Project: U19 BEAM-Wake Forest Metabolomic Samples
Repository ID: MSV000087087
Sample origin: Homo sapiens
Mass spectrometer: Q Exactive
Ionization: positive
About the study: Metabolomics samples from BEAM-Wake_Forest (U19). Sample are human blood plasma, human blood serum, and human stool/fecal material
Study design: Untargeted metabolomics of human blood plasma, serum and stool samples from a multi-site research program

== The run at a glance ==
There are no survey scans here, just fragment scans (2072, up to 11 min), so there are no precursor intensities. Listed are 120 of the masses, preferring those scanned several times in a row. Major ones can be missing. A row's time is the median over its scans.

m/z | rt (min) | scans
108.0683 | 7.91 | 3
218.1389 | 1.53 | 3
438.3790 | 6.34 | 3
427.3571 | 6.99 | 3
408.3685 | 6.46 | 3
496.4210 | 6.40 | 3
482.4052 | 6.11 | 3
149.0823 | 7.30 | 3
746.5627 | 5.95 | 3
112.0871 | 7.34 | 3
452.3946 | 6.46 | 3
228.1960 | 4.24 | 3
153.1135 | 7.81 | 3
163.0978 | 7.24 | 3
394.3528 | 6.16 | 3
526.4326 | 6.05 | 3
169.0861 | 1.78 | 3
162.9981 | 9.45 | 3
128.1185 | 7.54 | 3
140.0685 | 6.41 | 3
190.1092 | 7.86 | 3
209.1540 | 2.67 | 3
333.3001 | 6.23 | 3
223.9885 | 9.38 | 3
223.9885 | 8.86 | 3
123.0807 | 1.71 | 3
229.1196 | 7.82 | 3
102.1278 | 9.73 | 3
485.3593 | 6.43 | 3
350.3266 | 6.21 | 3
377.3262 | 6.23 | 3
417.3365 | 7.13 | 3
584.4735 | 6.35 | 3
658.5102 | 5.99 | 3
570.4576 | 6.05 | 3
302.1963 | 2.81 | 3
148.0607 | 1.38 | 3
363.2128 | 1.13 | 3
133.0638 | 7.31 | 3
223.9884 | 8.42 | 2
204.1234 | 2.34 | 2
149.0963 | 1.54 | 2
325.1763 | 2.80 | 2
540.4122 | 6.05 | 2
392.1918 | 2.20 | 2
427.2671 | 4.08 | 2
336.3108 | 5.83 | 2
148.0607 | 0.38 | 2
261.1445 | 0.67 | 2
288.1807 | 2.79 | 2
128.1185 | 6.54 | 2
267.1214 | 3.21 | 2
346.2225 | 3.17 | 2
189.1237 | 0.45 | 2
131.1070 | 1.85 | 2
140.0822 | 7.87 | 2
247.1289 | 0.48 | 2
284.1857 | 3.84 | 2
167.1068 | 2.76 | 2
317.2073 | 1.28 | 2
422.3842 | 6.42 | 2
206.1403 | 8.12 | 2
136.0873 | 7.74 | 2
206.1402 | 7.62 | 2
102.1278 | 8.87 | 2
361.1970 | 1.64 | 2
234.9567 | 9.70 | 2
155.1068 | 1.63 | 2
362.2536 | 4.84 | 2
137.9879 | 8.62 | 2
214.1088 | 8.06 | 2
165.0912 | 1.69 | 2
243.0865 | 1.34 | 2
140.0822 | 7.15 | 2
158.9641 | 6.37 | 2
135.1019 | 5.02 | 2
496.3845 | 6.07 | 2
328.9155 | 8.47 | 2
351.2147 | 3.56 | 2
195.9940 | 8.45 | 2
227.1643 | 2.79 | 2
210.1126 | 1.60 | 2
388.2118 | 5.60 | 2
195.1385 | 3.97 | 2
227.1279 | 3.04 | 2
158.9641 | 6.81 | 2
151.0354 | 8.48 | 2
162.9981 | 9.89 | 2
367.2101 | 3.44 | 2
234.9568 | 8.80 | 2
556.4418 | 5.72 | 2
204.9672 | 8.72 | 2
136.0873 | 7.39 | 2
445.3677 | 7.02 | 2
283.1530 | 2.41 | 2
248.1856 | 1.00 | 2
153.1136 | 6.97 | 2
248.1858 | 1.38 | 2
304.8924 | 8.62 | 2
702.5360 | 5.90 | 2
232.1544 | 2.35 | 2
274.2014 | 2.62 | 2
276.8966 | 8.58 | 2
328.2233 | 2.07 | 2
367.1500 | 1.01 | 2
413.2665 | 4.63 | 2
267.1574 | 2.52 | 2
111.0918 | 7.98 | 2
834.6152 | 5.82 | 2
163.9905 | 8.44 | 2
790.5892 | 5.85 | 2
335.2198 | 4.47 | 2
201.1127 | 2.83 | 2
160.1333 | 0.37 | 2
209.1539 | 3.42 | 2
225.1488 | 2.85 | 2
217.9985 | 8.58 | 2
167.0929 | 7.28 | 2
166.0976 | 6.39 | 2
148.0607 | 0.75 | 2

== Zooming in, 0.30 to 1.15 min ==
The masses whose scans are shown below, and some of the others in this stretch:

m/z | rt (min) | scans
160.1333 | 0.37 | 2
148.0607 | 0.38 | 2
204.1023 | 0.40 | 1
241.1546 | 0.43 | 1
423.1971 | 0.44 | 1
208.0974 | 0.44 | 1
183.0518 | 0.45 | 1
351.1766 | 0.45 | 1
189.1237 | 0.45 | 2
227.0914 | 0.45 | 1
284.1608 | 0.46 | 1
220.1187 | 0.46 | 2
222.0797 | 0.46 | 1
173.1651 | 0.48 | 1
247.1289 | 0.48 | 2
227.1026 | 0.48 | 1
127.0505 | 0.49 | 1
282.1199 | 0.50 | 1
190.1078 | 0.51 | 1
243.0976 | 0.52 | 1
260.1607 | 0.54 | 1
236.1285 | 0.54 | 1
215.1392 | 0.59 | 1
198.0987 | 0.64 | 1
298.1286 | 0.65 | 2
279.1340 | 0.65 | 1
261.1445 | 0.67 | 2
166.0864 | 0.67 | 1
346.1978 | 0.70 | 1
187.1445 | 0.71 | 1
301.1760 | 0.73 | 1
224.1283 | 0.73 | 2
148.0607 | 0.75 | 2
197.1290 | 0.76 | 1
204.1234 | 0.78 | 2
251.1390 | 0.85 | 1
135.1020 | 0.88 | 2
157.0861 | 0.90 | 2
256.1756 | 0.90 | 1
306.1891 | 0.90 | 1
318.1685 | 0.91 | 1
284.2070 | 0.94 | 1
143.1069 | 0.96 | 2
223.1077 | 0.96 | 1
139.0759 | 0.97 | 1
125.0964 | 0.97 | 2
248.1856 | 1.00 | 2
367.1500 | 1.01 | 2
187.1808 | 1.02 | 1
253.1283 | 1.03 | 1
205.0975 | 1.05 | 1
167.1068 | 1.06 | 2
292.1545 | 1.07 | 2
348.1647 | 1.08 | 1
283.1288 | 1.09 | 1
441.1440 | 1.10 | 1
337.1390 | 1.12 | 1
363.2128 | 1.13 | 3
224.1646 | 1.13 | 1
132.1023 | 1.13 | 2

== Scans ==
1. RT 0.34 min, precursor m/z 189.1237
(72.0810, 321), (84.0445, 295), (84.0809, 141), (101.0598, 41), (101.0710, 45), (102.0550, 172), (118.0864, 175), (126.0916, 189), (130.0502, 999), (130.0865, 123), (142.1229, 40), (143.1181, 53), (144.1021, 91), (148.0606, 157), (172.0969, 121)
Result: Likely formula C8H16N2O3 ([M+H]+, ion C8H17N2O3+).
Peak assignments:
  172.0969 C8H14NO3+ loss of NH3
  144.1021 C7H14NO2+ loss of CH3NO
  143.1181 C7H15N2O+ loss of CH2O2
  130.0865 C6H12NO2+ loss of C2H5NO
  130.0502 C5H8NO3+ loss of C3H9N
  126.0916 C7H12NO+ loss of CH5NO2
  118.0864 C5H12NO2+ loss of C3H5NO
  102.0550 C4H8NO2+ loss of C4H9NO
  101.0710 C4H9N2O+ loss of C4H8O2
  101.0598 C5H9O2+ loss of C3H8N2O
  84.0809 C5H10N+
  84.0445 C4H6NO+
  72.0810 C4H10N+

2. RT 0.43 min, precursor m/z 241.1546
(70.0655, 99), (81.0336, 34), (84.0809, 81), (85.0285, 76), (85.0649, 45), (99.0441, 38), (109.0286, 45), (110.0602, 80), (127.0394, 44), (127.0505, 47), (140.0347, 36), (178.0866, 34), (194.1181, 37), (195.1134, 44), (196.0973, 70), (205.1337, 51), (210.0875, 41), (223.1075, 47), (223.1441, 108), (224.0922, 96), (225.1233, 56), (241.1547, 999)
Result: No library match. No confident formula. Mass differences fit H2O to 223.1441, 2 H2O to 205.1337, C2H7N to 196.0973, C2H6O to 195.1134. Fragments with one fitting formula: 140.0347 C6H6NO3+, 127.0505 C5H7N2O2+, 127.0394 C6H7O3+, 110.0602 C6H8NO+, 109.0286 C6H5O2+, 99.0441 C5H7O2+, 85.0649 C5H9O+, 85.0285 C4H5O2+, 84.0809 C5H10N+, 81.0336 C5H5O+, 70.0655 C4H8N+.

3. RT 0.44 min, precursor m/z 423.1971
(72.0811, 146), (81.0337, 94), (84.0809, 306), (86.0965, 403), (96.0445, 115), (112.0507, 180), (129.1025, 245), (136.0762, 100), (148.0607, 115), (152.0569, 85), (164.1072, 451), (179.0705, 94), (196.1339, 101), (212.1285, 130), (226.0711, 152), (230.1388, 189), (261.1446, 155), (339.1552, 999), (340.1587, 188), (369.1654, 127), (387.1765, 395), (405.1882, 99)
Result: Tentatively N-Fructosyl isoleucylglutamate, CCC(C)C(NCC1(O)OCC(O)C(O)C1O)C(=O)NC(CCC(=O)O)C(=O)O or a related isomer (C17H30N2O10, [M+H]+). Class: Carboxylic acids and derivatives.
Chance of each structure for C17H30N2O10 [M+H]+:
  N-Fructosyl isoleucylglutamate, CCC(C)C(NCC1(O)OCC(O)C(O)C1O)C(=O)NC(CCC(=O)O)C(=O)O, p=20%
  CC(C)CC(NCC(=O)C(O)C(O)C(O)CO)C(=O)NC(CCC(=O)O)C(=O)O (in silico), p=6%
  other, p=74%
Peak assignments:
  405.1882 C17H29N2O9+ loss of H2O
  387.1765 C17H27N2O8+ loss of 2 H2O
  369.1654 C17H25N2O7+ loss of 3 H2O
  339.1552 C16H23N2O6+
  261.1446 C11H21N2O5+
  230.1388 C11H20NO4+
  226.0711 C10H12NO5+
  212.1285 C11H18NO3+
  196.1339 C11H18NO2+
  179.0705 C10H11O3+
  164.1072 C10H14NO+
  148.0607 C5H10NO4+
  136.0762 C8H10NO+
  129.1025 C6H13N2O+
  96.0445 C5H6NO+
  86.0965 C5H12N+
  84.0809 C5H10N+
  81.0337 C5H5O+
  72.0811 C4H10N+

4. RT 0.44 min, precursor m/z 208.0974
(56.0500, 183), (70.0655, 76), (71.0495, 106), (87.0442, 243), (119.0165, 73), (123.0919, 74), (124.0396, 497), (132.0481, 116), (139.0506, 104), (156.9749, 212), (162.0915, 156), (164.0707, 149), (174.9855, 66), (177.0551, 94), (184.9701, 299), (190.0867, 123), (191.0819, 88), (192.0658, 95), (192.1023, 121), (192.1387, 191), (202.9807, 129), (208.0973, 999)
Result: Composition C11H14NO3+; not identified further. A better scan would help confirm this.
Peak assignments:
  208.0973 C11H14NO3+ precursor
  192.0658 C10H10NO3+ loss of CH4
  190.0867 C11H12NO2+ loss of H2O
  177.0551 C10H9O3+ loss of CH5N
  164.0707 C9H10NO2+ loss of C2H4O
  162.0915 C10H12NO+ loss of CH2O2
  124.0396 C6H6NO2+ loss of C5H8O
  87.0442 C4H7O2+
  71.0495 C4H7O+
  70.0655 C4H8N+
  56.0500 C3H6N+

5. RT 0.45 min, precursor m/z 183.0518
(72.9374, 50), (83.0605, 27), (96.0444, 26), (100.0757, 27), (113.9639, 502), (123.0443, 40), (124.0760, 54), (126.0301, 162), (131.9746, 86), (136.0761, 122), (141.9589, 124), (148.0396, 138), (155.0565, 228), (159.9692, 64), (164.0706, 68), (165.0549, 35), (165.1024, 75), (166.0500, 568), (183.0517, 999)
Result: Tentative composition C6H7N4O3+.

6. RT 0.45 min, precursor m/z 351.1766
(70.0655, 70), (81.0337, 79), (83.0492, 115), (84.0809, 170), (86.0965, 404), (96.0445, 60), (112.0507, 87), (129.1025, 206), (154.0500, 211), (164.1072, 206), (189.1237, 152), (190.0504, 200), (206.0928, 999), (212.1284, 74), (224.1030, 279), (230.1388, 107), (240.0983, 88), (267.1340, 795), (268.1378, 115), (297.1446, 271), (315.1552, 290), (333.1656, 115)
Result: Likely formula C14H26N2O8 ([M+H]+, ion C14H27N2O8+). Class: Carboxylic acids and derivatives.
Chance of each structure for C14H26N2O8 [M+H]+:
  CC(C)CC(NCC(=O)C(O)C(O)C(O)CO)C(=O)NCC(=O)O (in silico), p=10%
  CC(C)CC(NC(C=O)C(O)C(O)C(O)CO)C(=O)NCC(=O)O (in silico), p=3%
  other, p=87%
Peak assignments:
  333.1656 C14H25N2O7+ loss of H2O
  315.1552 C14H23N2O6+ loss of 2 H2O
  297.1446 C14H21N2O5+ loss of 3 H2O
  267.1340 C13H19N2O4+
  230.1388 C11H20NO4+
  212.1284 C11H18NO3+
  190.0504 C10H8NO3+
  189.1237 C8H17N2O3+
  164.1072 C10H14NO+
  154.0500 C7H8NO3+
  129.1025 C6H13N2O+
  96.0445 C5H6NO+
  86.0965 C5H12N+
  84.0809 C5H10N+
  83.0492 C5H7O+
  81.0337 C5H5O+
  70.0655 C4H8N+

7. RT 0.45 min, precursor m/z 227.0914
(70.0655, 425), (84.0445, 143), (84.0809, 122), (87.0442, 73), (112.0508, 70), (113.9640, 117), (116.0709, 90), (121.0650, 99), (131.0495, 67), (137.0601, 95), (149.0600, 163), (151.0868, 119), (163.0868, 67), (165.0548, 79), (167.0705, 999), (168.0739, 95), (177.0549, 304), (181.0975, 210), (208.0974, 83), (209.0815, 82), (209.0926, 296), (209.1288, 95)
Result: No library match. No confident formula. Mass differences fit C2H4O2 to 167.0705. Fragments with one fitting formula: 151.0868 C8H11N2O+, 137.0601 C8H9O2+, 121.0650 C8H9O+, 116.0709 C5H10NO2+, 112.0508 C4H6N3O+, 87.0442 C4H7O2+, 84.0809 C5H10N+, 84.0445 C4H6NO+, 70.0655 C4H8N+.

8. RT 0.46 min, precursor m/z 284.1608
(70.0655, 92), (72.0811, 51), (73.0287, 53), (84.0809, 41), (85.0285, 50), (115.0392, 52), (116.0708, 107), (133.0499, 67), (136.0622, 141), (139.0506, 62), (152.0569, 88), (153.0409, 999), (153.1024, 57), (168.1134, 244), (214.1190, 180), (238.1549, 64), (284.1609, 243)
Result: Composition C13H22N3O4+; not identified further. A better scan would help confirm this.

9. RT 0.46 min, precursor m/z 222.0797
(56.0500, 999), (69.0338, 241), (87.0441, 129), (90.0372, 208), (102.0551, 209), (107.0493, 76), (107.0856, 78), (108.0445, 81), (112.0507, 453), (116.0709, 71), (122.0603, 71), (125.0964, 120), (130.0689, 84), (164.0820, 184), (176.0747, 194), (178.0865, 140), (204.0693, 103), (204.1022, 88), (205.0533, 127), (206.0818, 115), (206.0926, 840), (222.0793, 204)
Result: Tentative composition C8H16NO4S+.
Chance of each structure for C8H15NO4S [M+H]+:
  2-amino-4-(3-carboxypropylsulfanyl)butanoic acid, NC(CCSCCCC(=O)O)C(=O)O, p=21%
  2-(ethoxycarbonylamino)-4-methylsulfanylbutanoic acid, CCOC(=O)NC(CCSC)C(=O)O, p=5%
  other, p=74%
Peak assignments:
  222.0793 C8H16NO4S+ precursor
  205.0533 C8H13O4S+ loss of NH3
  204.0693 C8H14NO3S+ loss of H2O
  176.0747 C7H14NO2S+ loss of CH2O2
  130.0689 C6H12NS+ loss of C2H4O4
  125.0964 C8H13O+ loss of H3NO3S
  122.0603 C7H8NO+
  116.0709 C5H10NO2+
  108.0445 C6H6NO+
  107.0856 C8H11+
  107.0493 C7H7O+
  102.0551 C4H8NO2+
  90.0372 C3H8NS+
  87.0441 C4H7O2+
  69.0338 C4H5O+
  56.0500 C3H6N+

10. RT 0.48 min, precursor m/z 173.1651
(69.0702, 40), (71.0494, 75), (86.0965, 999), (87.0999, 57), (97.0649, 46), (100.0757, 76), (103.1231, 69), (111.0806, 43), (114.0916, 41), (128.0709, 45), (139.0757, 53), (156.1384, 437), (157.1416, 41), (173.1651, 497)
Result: Likely formula C9H20N2O ([M+H]+, ion C9H21N2O+). Class: Carboximidic acids and derivatives.
Peak assignments:
  173.1651 C9H21N2O+ precursor
  156.1384 C9H18NO+ loss of NH3
  114.0916 C6H12NO+ loss of C3H9N
  103.1231 C5H15N2+ loss of C4H6O
  100.0757 C5H10NO+ loss of C4H11N
  86.0965 C5H12N+ loss of C4H9NO
  71.0494 C4H7O+
  69.0702 C5H9+

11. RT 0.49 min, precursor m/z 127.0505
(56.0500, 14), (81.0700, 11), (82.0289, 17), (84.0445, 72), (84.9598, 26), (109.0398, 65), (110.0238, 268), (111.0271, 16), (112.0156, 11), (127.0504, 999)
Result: C5H6N2O2, seen as [M+H]+. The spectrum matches Thymine, Cc1c[nH]c(=O)[nH]c1=O (MSI level 2). Class: Diazines.
Peak assignments:
  127.0504 C5H7N2O2+ precursor
  110.0238 C5H4NO2+ loss of NH3
  109.0398 C5H5N2O+ loss of H2O
  84.0445 C4H6NO+ loss of HNCO
  82.0289 C4H4NO+ loss of CH3NO
  56.0500 C3H6N+ loss of C2HNO2

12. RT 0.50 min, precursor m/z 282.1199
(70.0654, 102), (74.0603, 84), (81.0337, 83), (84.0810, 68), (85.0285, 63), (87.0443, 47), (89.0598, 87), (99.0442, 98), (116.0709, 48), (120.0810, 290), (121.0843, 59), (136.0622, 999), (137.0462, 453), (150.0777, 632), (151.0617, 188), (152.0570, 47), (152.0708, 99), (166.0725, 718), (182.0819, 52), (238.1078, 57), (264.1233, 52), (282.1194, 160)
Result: Composition C11H16N5O4+; not identified further. Class: Purine nucleosides.
Peak assignments:
  282.1194 C11H16N5O4+ precursor
  182.0819 C9H12NO3+
  166.0725 C6H8N5O+
  152.0708 C8H10NO2+
  152.0570 C5H6N5O+
  151.0617 C6H7N4O+
  150.0777 C6H8N5+
  137.0462 C5H5N4O+
  136.0622 C5H6N5+
  120.0810 C8H10N+
  116.0709 C5H10NO2+
  99.0442 C5H7O2+
  89.0598 C4H9O2+
  87.0443 C4H7O2+
  85.0285 C4H5O2+
  84.0810 C5H10N+
  81.0337 C5H5O+
  74.0603 C3H8NO+
  70.0654 C4H8N+

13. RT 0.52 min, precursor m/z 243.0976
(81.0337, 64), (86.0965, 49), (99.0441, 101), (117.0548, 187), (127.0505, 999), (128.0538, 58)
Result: Level 2: Thymidine | C10H14N2O5 | [M+H]+ | Cc1cn(C2CC(O)C(CO)O2)c(=O)[nH]c1=O. Compound class: Nucleosides, nucleotides, and analogues / Pyrimidine nucleosides.
Peak assignments:
  127.0505 C5H7N2O2+ (*n1cc(C)c(=O)[nH]c1=O)
  117.0548 C5H9O3+ (*C1CC(O)C(CO)O1)
  99.0441 C5H7O2+
  81.0337 C5H5O+

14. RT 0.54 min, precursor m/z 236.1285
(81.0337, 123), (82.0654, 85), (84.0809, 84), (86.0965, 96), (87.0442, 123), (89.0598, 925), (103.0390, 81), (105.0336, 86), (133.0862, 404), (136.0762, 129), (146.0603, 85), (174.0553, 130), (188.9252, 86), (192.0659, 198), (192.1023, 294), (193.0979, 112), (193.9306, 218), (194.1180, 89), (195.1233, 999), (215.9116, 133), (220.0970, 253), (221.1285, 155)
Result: Composition C13H18NO3+; not identified further. A better scan would help confirm this.
Peak assignments:
  220.0970 C12H14NO3+ loss of CH4
  194.1180 C11H16NO2+ loss of C2H2O
  192.1023 C11H14NO2+ loss of C2H4O
  192.0659 C10H10NO3+ loss of C3H8
  174.0553 C10H8NO2+
  146.0603 C9H8NO+ loss of C4H10O2
  136.0762 C8H10NO+
  105.0336 C7H5O+
  103.0390 C4H7O3+
  87.0442 C4H7O2+
  86.0965 C5H12N+
  84.0809 C5H10N+
  82.0654 C5H8N+
  81.0337 C5H5O+

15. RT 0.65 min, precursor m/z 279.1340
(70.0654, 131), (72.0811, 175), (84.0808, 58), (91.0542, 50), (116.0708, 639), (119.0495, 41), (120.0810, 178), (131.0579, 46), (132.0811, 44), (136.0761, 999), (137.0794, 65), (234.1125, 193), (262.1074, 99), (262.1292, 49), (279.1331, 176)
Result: Likely formula C14H18N2O4 ([M+H]+, ion C14H19N2O4+). Class: Carboxylic acids and derivatives.
Peak assignments:
  279.1331 C14H19N2O4+ precursor
  262.1074 C14H16NO4+ loss of NH3
  234.1125 C13H16NO3+ loss of CH3NO
  136.0761 C8H10NO+
  132.0811 C9H10N+
  120.0810 C8H10N+
  119.0495 C8H7O+
  116.0708 C5H10NO2+
  91.0542 C7H7+
  84.0808 C5H10N+
  72.0811 C4H10N+
  70.0654 C4H8N+

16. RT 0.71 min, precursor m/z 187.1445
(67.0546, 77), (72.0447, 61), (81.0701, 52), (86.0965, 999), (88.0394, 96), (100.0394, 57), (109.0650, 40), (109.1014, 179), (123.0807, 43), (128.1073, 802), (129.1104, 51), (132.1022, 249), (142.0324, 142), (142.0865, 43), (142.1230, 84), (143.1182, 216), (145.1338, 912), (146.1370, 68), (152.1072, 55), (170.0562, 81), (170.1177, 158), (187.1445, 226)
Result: Composition C9H19N2O2+; not identified further. Class: Carboxylic acids and derivatives. May be an in-source fragment.
Peak assignments:
  187.1445 C9H19N2O2+ precursor
  170.1177 C9H16NO2+ loss of NH3
  152.1072 C9H14NO+ loss of H2O + NH3
  145.1338 C7H17N2O+ loss of C2H2O
  143.1182 C7H15N2O+ loss of C2H4O
  142.1230 C8H16NO+ loss of CH3NO
  142.0865 C7H12NO2+ loss of C2H7N
  132.1022 C6H14NO2+ loss of C3H5N
  128.1073 C7H14NO+ loss of C2H5NO
  123.0807 C8H11O+
  109.1014 C8H13+ loss of CH6N2O2
  109.0650 C7H9O+
  100.0394 C4H6NO2+ loss of C5H13N
  88.0394 C3H6NO2+ loss of C6H13N
  86.0965 C5H12N+
  81.0701 C6H9+
  72.0447 C3H6NO+
  67.0546 C5H7+

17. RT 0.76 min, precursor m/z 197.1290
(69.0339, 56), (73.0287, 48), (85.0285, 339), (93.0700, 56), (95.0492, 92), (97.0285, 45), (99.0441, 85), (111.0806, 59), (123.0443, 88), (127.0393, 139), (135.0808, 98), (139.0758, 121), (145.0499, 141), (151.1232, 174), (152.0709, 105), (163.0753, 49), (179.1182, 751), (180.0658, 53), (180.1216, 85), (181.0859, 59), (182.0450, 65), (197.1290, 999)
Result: Formula only (level 4): ion C10H17N2O2+; adduct uncertain.
Peak assignments:
  197.1290 C10H17N2O2+ precursor
  179.1182 C10H15N2O+ loss of H2O
  152.0709 C8H10NO2+ loss of C2H7N
  151.1232 C9H15N2+ loss of CH2O2
  139.0758 C8H11O2+ loss of C2H6N2
  135.0808 C9H11O+ loss of CH6N2O
  123.0443 C7H7O2+ loss of C3H10N2
  111.0806 C7H11O+ loss of C3H6N2O
  99.0441 C5H7O2+ loss of C5H10N2
  97.0285 C5H5O2+
  95.0492 C6H7O+
  93.0700 C7H9+
  85.0285 C4H5O2+
  73.0287 C3H5O2+
  69.0339 C4H5O+

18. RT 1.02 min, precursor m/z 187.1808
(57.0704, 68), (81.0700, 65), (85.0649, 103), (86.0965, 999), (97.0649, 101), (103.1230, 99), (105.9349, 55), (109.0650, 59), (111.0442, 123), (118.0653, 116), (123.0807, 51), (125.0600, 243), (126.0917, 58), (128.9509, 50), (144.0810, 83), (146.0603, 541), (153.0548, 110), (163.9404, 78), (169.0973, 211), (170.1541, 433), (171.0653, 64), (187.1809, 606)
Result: Likely formula C10H22N2O ([M+H]+, ion C10H23N2O+).
Peak assignments:
  187.1809 C10H23N2O+ precursor
  170.1541 C10H20NO+ loss of NH3
  103.1230 C5H15N2+ loss of C5H8O
  97.0649 C6H9O+
  86.0965 C5H12N+
  85.0649 C5H9O+
  81.0700 C6H9+
  57.0704 C4H9+

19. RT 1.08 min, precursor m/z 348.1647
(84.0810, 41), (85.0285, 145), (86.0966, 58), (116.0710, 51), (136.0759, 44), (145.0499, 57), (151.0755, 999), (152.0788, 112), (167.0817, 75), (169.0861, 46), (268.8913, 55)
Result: Composition C15H26NO8+; not identified further. Class: Organooxygen compounds.
Peak assignments:
  169.0861 C9H13O3+
  151.0755 C9H11O2+
  145.0499 C6H9O4+
  85.0285 C4H5O2+

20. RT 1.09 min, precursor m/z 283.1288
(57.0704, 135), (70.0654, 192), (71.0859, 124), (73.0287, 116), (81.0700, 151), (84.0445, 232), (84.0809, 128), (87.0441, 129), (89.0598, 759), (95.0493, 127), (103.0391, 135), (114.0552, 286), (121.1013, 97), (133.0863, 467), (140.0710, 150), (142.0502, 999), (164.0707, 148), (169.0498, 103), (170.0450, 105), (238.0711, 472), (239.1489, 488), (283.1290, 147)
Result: Likely formula C13H15NO5 ([M+NH4]+, ion C13H19N2O5+). Class: Carboxylic acids and derivatives.
Peak assignments:
  283.1290 C13H19N2O5+ precursor
  238.0711 C11H12NO5+ loss of C2H7N
  170.0450 C7H8NO4+
  169.0498 C8H9O4+
  164.0707 C9H10NO2+
  142.0502 C6H8NO3+
  140.0710 C7H10NO2+
  133.0863 C6H13O3+
  121.1013 C9H13+
  114.0552 C5H8NO2+
  103.0391 C4H7O3+
  95.0493 C6H7O+
  89.0598 C4H9O2+
  87.0441 C4H7O2+
  84.0809 C5H10N+
  84.0445 C4H6NO+
  81.0700 C6H9+
  73.0287 C3H5O2+
  71.0859 C5H11+
  70.0654 C4H8N+
  57.0704 C4H9+

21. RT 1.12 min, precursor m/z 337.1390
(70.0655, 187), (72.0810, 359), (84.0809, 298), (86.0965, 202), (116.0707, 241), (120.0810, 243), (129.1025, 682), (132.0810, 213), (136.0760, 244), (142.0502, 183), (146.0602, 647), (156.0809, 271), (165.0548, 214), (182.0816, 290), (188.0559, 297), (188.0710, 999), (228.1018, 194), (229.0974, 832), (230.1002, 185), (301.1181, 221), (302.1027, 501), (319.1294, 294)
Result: Likely formula C16H20N2O6 ([M+H]+, ion C16H21N2O6+).
Peak assignments:
  319.1294 C16H19N2O5+ loss of H2O
  302.1027 C16H16NO5+ loss of H2O + NH3
  301.1181 C16H17N2O4+ loss of 2 H2O
  229.0974 C13H13N2O2+
  228.1018 C14H14NO2+
  188.0710 C11H10NO2+
  188.0559 C7H10NO5+
  182.0816 C9H12NO3+
  165.0548 C9H9O3+
  156.0809 C11H10N+
  146.0602 C9H8NO+
  142.0502 C6H8NO3+
  136.0760 C8H10NO+
  132.0810 C9H10N+
  129.1025 C6H13N2O+
  120.0810 C8H10N+
  116.0707 C5H10NO2+
  86.0965 C5H12N+
  84.0809 C5H10N+
  72.0810 C4H10N+
  70.0655 C4H8N+

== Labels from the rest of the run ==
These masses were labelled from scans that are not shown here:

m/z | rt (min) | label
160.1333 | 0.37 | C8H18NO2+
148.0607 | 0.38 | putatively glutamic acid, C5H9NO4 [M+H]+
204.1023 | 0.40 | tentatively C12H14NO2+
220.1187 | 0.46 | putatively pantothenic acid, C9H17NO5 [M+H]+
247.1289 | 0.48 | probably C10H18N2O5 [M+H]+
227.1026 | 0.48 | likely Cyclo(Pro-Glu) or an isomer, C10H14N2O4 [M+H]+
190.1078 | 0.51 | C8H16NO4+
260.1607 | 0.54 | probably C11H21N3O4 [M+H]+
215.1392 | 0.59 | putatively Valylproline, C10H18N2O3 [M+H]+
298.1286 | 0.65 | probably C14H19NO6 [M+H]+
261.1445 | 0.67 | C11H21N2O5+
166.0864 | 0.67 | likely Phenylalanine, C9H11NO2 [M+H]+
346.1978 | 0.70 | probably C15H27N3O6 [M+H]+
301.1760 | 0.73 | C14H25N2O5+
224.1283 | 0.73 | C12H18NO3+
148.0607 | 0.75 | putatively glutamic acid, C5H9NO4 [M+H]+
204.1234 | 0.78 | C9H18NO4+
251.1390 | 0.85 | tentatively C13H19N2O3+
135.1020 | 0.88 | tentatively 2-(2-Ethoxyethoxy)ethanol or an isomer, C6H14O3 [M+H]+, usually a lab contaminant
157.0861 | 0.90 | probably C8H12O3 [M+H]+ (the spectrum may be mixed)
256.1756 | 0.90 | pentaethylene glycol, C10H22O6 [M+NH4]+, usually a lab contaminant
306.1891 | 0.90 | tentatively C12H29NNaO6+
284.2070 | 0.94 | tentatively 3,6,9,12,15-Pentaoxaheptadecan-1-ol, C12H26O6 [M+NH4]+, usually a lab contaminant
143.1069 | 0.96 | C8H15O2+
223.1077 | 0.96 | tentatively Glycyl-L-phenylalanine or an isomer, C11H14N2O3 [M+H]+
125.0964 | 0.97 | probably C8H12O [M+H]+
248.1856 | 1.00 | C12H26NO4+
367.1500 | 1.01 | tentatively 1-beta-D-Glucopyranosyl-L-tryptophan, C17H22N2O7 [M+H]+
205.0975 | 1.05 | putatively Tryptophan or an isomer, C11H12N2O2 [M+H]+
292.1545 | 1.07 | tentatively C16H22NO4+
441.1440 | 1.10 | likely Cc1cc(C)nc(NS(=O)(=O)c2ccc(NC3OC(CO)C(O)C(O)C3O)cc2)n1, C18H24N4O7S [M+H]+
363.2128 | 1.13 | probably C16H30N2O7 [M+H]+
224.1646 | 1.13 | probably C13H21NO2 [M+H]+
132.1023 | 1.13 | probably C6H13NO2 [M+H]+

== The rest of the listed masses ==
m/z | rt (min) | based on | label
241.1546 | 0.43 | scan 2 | unassigned
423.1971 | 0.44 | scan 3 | tentatively N-Fructosyl isoleucylglutamate or an isomer, C17H30N2O10 [M+H]+
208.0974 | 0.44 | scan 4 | probably C11H14NO3+
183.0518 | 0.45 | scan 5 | tentatively C6H7N4O3+
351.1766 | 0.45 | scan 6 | probably C14H26N2O8 [M+H]+
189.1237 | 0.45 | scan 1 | probably C8H16N2O3 [M+H]+
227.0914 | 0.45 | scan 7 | unassigned
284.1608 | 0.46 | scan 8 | probably C13H22N3O4+
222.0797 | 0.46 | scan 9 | tentatively C8H16NO4S+
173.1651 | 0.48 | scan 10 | probably C9H20N2O [M+H]+
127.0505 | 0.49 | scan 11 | putatively Thymine, C5H6N2O2 [M+H]+
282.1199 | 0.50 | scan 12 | C11H16N5O4+
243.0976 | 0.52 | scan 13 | putatively Thymidine, C10H14N2O5 [M+H]+
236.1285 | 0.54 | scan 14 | probably C13H18NO3+
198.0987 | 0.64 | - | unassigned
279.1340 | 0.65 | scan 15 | probably C14H18N2O4 [M+H]+
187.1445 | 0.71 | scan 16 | C9H19N2O2+
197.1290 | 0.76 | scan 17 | C10H17N2O2+
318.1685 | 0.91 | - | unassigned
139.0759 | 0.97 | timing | probably [M+H-H2O]+ of the molecule that gives 157.0861 (C8H12O3)
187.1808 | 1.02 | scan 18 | probably C10H22N2O [M+H]+
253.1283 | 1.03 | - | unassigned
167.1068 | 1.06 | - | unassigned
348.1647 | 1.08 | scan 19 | C15H26NO8+
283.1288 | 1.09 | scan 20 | probably C13H15NO5 [M+NH4]+
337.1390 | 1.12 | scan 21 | probably C16H20N2O6 [M+H]+

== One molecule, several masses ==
- At 0.90 min, 2 masses probably come from one molecule, C8H12O3: 157.0861 [M+H]+ and 139.0759 [M+H-H2O]+.